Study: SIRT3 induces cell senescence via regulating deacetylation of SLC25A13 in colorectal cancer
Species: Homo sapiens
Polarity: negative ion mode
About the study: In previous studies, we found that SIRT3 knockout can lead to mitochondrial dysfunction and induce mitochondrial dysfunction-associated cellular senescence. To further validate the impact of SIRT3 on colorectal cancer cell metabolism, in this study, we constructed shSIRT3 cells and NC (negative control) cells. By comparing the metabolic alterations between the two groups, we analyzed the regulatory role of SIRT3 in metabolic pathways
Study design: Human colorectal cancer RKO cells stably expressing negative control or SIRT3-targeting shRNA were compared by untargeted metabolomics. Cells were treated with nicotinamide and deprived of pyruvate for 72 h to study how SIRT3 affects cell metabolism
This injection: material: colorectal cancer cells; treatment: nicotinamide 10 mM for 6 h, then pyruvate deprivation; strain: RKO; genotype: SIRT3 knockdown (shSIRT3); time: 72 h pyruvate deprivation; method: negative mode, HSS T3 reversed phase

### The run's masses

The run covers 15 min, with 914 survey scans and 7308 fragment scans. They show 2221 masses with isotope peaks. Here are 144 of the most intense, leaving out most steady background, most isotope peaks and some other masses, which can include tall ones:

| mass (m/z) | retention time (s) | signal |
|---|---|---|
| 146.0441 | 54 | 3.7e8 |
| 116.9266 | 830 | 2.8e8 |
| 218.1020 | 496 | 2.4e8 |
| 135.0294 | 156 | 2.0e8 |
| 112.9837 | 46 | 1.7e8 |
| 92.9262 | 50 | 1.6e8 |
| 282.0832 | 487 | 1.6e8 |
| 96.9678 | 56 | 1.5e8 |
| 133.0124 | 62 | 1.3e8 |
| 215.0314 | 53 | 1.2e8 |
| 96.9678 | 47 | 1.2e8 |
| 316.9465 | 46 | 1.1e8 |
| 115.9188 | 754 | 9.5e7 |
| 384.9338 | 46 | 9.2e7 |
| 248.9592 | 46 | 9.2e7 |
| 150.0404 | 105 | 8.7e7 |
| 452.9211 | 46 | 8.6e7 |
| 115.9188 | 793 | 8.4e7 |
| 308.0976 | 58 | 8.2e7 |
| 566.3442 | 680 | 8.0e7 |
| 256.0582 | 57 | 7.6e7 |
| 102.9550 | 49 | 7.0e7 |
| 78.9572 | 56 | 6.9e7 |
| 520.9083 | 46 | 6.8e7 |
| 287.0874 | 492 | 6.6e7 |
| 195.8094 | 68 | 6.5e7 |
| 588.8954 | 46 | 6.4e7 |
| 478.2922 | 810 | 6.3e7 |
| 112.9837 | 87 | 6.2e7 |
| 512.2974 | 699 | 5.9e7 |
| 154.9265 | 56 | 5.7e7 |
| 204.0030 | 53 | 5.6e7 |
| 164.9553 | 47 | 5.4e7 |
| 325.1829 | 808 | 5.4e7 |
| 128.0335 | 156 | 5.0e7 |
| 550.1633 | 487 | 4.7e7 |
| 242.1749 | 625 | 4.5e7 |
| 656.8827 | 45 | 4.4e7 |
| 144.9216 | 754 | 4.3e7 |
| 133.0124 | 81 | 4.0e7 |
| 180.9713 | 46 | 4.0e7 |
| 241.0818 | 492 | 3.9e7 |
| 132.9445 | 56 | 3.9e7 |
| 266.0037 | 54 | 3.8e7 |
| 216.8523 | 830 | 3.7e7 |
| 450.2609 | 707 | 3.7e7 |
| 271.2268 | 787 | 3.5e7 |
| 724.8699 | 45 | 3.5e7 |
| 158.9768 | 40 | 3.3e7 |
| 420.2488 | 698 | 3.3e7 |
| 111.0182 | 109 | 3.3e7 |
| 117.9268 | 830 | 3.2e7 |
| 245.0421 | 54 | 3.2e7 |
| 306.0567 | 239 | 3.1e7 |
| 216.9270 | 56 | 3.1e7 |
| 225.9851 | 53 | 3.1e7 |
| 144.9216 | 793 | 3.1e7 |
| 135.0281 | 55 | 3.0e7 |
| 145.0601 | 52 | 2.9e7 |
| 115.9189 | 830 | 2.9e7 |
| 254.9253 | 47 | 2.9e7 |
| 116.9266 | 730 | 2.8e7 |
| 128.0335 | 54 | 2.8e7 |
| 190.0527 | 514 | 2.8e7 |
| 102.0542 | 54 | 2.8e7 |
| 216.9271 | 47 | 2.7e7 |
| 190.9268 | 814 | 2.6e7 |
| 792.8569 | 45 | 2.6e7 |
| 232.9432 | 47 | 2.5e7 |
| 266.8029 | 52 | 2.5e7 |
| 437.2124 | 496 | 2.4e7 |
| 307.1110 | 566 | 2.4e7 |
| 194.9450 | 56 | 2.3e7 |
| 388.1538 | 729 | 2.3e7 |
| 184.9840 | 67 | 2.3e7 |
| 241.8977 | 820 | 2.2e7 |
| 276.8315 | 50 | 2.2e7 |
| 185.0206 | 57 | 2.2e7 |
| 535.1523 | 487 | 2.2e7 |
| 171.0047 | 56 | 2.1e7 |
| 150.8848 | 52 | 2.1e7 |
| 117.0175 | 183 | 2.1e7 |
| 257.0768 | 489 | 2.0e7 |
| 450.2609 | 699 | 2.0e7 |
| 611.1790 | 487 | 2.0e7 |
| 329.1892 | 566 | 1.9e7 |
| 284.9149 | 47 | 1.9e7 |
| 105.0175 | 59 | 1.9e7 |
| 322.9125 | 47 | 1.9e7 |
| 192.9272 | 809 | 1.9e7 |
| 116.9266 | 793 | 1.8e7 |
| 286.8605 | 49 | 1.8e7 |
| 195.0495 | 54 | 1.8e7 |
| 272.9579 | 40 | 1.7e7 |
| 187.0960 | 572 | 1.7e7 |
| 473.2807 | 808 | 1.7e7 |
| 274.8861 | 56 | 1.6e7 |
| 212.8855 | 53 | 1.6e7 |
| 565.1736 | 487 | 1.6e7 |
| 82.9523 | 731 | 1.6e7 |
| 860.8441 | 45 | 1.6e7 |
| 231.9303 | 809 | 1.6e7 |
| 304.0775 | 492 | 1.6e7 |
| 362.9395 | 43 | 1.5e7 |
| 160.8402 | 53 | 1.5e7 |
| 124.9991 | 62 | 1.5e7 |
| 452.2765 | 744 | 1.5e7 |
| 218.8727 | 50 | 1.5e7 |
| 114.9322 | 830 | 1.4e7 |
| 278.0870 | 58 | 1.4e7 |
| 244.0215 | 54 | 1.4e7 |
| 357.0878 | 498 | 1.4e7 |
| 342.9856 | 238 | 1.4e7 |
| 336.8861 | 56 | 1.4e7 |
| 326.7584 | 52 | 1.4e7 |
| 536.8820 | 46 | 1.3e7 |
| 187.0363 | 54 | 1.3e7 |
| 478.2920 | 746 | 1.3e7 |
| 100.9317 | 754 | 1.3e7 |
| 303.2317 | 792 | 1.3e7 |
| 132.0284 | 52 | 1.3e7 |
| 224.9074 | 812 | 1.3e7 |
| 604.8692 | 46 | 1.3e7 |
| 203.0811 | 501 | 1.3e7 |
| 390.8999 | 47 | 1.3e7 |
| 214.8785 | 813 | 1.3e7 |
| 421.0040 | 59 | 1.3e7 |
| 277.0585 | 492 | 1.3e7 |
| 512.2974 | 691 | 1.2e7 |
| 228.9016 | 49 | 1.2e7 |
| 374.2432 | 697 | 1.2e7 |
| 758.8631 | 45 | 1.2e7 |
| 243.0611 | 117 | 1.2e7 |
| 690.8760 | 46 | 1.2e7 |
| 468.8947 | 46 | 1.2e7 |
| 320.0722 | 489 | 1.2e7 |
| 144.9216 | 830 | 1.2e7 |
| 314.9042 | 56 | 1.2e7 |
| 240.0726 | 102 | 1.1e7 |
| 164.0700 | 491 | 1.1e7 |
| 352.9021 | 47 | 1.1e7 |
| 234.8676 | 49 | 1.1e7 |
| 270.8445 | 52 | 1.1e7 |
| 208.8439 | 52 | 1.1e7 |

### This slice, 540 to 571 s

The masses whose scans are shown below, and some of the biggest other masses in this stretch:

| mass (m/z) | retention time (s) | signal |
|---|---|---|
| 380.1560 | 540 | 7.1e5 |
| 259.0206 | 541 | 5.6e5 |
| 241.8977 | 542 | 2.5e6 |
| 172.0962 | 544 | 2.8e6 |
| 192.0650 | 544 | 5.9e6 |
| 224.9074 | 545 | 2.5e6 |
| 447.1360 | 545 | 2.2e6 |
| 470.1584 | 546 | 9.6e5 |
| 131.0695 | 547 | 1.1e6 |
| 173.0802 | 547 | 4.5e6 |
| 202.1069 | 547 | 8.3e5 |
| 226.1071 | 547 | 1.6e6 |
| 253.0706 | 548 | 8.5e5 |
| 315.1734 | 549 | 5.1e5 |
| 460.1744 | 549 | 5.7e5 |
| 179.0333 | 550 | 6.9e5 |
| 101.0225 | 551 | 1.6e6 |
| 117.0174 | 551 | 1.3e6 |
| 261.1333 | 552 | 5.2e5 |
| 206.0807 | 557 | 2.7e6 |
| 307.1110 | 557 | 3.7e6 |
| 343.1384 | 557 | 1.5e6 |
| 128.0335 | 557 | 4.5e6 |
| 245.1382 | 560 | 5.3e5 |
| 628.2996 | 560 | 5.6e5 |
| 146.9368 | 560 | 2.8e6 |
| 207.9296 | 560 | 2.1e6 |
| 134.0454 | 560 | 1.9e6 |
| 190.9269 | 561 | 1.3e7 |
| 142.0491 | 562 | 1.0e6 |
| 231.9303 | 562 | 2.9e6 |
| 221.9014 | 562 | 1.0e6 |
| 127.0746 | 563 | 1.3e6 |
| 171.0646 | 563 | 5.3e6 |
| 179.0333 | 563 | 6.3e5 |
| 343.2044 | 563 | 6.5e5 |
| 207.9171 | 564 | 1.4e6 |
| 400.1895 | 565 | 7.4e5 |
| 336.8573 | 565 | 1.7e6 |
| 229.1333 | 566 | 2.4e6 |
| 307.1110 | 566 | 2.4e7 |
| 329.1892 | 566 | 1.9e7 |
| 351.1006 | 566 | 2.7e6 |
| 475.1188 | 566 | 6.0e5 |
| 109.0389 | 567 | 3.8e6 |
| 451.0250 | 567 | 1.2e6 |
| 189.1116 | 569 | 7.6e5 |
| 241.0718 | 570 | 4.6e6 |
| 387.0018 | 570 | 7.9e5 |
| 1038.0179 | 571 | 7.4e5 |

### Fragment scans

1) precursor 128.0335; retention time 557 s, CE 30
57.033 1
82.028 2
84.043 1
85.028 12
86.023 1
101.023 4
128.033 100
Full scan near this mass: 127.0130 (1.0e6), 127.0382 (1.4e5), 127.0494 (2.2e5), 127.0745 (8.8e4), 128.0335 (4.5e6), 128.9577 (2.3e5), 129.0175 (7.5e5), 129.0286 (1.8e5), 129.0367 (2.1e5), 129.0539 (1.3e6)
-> Losses from the precursor: HCN to 101.023, HNCO to 85.028, CH2O2 to 82.028. Formula: undetermined. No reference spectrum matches.

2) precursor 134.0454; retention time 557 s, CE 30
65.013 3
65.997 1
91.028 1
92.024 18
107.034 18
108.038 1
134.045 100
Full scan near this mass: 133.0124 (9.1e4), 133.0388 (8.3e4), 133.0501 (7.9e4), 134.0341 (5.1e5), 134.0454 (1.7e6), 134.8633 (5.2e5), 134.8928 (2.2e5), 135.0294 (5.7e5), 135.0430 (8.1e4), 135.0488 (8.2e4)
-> The ion is C4H8NO4-. Possibly formed in the source.

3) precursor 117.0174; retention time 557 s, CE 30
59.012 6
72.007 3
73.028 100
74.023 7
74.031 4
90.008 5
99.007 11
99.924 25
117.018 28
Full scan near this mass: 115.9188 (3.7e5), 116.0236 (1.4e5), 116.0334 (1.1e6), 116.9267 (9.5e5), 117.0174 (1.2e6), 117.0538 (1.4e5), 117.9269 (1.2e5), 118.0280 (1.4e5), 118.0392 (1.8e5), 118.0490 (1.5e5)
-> Likely inorganic or metal-containing ion. This scan alone may not settle the call.

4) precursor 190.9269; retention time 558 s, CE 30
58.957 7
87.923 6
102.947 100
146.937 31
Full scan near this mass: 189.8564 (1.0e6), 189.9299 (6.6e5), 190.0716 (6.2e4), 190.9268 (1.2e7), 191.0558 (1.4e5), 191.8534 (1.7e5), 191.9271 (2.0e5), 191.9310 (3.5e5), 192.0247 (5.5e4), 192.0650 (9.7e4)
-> Likely inorganic or metal-containing ion.

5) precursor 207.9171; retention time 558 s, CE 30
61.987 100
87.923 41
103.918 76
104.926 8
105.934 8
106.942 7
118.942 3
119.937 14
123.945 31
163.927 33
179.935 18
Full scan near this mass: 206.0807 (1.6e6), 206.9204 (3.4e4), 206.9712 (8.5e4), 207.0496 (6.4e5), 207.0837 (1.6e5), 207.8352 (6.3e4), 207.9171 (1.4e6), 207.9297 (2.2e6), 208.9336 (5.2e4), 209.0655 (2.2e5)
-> Likely inorganic or metal-containing ion. The spectrum may be mixed.

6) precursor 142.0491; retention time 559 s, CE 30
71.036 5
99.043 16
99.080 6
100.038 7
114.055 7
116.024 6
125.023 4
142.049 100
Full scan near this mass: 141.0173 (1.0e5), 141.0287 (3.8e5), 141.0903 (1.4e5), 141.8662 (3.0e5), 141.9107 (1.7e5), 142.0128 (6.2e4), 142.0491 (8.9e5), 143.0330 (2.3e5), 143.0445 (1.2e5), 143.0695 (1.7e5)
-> Losses from the precursor: NH3 to 125.023, CO to 114.055, C2H2O to 100.038, HNCO to 99.043. Formula: undetermined. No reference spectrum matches.

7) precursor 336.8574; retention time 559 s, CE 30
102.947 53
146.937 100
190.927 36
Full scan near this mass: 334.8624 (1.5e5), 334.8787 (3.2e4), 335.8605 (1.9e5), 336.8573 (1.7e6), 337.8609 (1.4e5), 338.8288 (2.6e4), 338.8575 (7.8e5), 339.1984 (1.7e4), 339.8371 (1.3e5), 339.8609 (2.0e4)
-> Likely inorganic or metal-containing ion.

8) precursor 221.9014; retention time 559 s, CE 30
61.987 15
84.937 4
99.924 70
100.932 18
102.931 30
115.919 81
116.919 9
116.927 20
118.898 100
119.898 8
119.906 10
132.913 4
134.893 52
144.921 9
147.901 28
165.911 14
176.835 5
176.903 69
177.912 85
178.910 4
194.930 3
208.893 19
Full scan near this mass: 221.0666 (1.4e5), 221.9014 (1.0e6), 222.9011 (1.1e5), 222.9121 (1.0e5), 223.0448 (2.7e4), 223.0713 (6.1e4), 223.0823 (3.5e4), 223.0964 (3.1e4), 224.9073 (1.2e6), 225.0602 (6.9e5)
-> Likely inorganic or metal-containing ion.

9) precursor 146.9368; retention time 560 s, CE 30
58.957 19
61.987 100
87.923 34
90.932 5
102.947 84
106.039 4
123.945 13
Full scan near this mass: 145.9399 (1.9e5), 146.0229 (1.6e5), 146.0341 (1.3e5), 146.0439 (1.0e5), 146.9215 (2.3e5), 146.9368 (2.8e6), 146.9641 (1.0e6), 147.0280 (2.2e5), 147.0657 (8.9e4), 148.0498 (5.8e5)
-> Likely inorganic or metal-containing ion.

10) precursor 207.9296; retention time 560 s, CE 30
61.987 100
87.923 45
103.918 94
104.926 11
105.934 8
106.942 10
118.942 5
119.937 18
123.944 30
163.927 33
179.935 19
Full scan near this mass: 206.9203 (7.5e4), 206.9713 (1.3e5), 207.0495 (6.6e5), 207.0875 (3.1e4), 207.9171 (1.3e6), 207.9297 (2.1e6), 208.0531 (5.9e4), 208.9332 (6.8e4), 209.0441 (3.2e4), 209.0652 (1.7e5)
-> Likely inorganic or metal-containing ion.

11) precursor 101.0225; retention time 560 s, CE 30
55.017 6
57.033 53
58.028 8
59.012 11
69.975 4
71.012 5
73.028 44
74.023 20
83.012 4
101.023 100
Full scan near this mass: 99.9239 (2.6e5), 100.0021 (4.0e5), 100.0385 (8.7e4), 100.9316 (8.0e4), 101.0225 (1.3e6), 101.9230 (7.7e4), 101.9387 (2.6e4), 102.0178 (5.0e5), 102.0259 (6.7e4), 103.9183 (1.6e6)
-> Losses from the precursor: CO to 73.028, C2H2O to 59.012, CO2 to 57.033, CH2O2 to 55.017. Formula: undetermined. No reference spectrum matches.

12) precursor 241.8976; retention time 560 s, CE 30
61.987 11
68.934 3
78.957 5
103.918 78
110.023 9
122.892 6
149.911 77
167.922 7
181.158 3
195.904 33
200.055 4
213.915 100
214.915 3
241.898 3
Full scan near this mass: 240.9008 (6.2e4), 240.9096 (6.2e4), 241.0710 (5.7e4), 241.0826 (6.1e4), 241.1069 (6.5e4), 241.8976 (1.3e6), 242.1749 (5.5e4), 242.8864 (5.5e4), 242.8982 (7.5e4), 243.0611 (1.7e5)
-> Likely inorganic or metal-containing ion.

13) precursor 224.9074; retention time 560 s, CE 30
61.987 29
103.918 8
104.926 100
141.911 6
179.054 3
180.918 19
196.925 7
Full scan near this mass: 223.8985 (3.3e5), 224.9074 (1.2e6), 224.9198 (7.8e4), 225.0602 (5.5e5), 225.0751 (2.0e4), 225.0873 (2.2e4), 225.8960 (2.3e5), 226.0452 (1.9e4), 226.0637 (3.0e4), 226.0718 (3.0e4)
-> Likely inorganic or metal-containing ion.

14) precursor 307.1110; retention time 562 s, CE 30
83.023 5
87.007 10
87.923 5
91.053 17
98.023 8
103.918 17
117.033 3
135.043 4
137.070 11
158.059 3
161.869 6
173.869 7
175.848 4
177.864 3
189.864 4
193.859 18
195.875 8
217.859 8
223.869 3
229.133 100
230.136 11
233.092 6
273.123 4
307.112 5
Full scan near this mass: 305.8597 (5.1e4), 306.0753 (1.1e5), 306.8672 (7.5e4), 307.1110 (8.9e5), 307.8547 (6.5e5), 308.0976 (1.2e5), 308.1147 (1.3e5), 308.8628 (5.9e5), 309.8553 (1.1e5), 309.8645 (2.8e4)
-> Tentatively benzylpenilloic acid, CC1(C)SC(CNC(=O)Cc2ccccc2)NC1C(=O)O (C15H20N2O3S, [M-H]-). This scan alone may not settle the call.
Peaks:
- 307.112 C15H19N2O3S- precursor
- 273.123 C15H17N2O3-
- 233.092 C12H13N2O3-
- 229.133 C14H17N2O-
Structure candidates for C15H20N2O3S [M-H]-, most likely first:
- 69% benzylpenilloic acid, CC1(C)SC(CNC(=O)Cc2ccccc2)NC1C(=O)O
- 31% other

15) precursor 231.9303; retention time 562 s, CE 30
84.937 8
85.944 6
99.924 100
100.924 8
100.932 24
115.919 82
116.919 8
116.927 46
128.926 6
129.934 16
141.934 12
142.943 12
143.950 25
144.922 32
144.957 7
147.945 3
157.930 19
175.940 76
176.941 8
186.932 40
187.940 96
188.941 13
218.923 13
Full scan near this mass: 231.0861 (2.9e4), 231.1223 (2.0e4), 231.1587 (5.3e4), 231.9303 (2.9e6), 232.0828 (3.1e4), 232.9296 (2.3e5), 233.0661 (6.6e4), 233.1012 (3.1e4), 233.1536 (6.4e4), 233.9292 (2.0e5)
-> Likely inorganic or metal-containing ion.

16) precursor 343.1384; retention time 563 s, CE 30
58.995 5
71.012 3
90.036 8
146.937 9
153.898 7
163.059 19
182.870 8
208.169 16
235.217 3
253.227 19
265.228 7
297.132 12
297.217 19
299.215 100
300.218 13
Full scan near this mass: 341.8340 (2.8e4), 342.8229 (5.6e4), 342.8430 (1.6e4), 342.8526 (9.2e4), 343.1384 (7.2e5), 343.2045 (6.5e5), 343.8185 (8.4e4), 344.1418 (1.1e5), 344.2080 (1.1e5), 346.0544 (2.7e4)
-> The ion is C16H23O8-. Some main peaks are unassigned, so the spectrum may be mixed. The spectrum may be mixed.

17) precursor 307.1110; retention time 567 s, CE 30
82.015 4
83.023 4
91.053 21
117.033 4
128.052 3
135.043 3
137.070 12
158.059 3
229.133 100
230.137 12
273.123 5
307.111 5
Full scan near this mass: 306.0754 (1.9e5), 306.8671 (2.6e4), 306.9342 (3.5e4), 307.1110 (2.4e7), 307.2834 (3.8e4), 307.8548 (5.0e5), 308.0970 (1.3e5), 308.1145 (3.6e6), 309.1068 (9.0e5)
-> [M-H]- of C15H20N2O3S, probably benzylpenilloic acid, CC1(C)SC(CNC(=O)Cc2ccccc2)NC1C(=O)O. This scan alone may not settle the call.
Peaks:
- 307.111 C15H19N2O3S- precursor
- 273.123 C15H17N2O3-
- 229.133 C14H17N2O-
- 137.070 C7H9N2O-
Structure candidates for C15H20N2O3S [M-H]-, most likely first:
- 73% benzylpenilloic acid, CC1(C)SC(CNC(=O)Cc2ccccc2)NC1C(=O)O
- 27% other

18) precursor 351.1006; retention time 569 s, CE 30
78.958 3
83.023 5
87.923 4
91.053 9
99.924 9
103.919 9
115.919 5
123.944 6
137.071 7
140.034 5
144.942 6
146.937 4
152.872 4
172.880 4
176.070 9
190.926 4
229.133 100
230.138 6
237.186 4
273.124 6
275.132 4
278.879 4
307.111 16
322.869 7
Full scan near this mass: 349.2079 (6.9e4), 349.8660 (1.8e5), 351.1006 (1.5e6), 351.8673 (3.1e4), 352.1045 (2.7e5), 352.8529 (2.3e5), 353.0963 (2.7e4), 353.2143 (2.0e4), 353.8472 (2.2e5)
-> Tentatively Benzylpenicilloic acid, CC1(C)SC(C(NC(=O)Cc2ccccc2)C(=O)O)NC1C(=O)O (C16H20N2O5S, [M-H]-).
Peaks:
- 229.133 C14H17N2O-
- 176.070 C10H10NO2-
- 140.034 C6H6NO3-
- 137.071 C7H9N2O-
Structure candidates for C16H20N2O5S [M-H]-, most likely first:
- 66% Benzylpenicilloic acid, CC1(C)SC(C(NC(=O)Cc2ccccc2)C(=O)O)NC1C(=O)O
- 8% CC1(C)C(C(=O)O)N2C(=O)C(NC(=O)Cc3ccccc3)C2[SH]1O
- 26% other

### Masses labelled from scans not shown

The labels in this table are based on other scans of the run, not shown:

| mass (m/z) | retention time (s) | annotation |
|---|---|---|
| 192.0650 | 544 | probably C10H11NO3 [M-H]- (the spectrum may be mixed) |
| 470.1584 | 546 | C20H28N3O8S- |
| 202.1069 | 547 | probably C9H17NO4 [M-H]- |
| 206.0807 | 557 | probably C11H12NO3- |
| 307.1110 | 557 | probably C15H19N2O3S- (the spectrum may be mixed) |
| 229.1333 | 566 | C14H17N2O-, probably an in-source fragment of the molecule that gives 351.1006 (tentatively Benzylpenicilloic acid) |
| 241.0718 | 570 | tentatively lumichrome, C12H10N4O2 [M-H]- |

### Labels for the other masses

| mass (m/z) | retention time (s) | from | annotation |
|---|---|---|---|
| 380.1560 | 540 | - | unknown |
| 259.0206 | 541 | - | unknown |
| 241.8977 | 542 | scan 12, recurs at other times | probably an inorganic or metal-containing ion (perhaps background, or a peak's tail) |
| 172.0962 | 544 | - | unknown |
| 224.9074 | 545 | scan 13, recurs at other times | probably an inorganic or metal-containing ion (perhaps background, or a peak's tail) |
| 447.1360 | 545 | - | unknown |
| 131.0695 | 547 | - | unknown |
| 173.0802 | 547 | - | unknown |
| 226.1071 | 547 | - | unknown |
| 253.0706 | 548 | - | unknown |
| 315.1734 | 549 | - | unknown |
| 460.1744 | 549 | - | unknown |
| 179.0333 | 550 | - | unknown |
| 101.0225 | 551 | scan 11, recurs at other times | unknown (perhaps background, or a peak's tail) |
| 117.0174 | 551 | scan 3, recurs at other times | probably an inorganic or metal-containing ion (perhaps background, or a peak's tail) |
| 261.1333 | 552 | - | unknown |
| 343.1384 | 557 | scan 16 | probably C16H23O8- (the spectrum may be mixed) |
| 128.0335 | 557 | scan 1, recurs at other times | unknown (perhaps background, or a peak's tail) |
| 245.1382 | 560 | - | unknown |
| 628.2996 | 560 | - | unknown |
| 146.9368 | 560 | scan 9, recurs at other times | probably an inorganic or metal-containing ion (perhaps background, or a peak's tail) |
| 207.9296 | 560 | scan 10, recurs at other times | probably an inorganic or metal-containing ion (perhaps background, or a peak's tail) |
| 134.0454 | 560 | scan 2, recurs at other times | probably C4H8NO4- (perhaps background, or a peak's tail) |
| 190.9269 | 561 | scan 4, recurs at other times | probably an inorganic or metal-containing ion (perhaps background, or a peak's tail) |
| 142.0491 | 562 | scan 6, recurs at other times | unknown (perhaps background, or a peak's tail) |
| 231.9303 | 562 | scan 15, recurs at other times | probably an inorganic or metal-containing ion (perhaps background, or a peak's tail) |
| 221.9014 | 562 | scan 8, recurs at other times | probably an inorganic or metal-containing ion (perhaps background, or a peak's tail) |
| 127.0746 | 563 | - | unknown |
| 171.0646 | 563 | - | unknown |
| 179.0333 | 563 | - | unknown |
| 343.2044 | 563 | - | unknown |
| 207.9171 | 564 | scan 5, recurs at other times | probably an inorganic or metal-containing ion (perhaps background, or a peak's tail) |
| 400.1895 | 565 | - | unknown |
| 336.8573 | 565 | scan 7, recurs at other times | probably an inorganic or metal-containing ion (perhaps background, or a peak's tail) |
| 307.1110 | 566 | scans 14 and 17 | likely benzylpenilloic acid, C15H20N2O3S [M-H]- |
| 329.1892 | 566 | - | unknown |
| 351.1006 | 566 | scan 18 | tentatively Benzylpenicilloic acid, C16H20N2O5S [M-H]- |
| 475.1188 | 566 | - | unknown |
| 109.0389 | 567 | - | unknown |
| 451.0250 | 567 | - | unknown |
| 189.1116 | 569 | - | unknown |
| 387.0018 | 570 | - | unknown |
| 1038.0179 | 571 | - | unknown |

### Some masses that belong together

- At 566 s, 2 masses probably come from one molecule, tentatively Benzylpenicilloic acid (C16H20N2O5S): 351.1006 [M-H]- and 229.1333 fragment.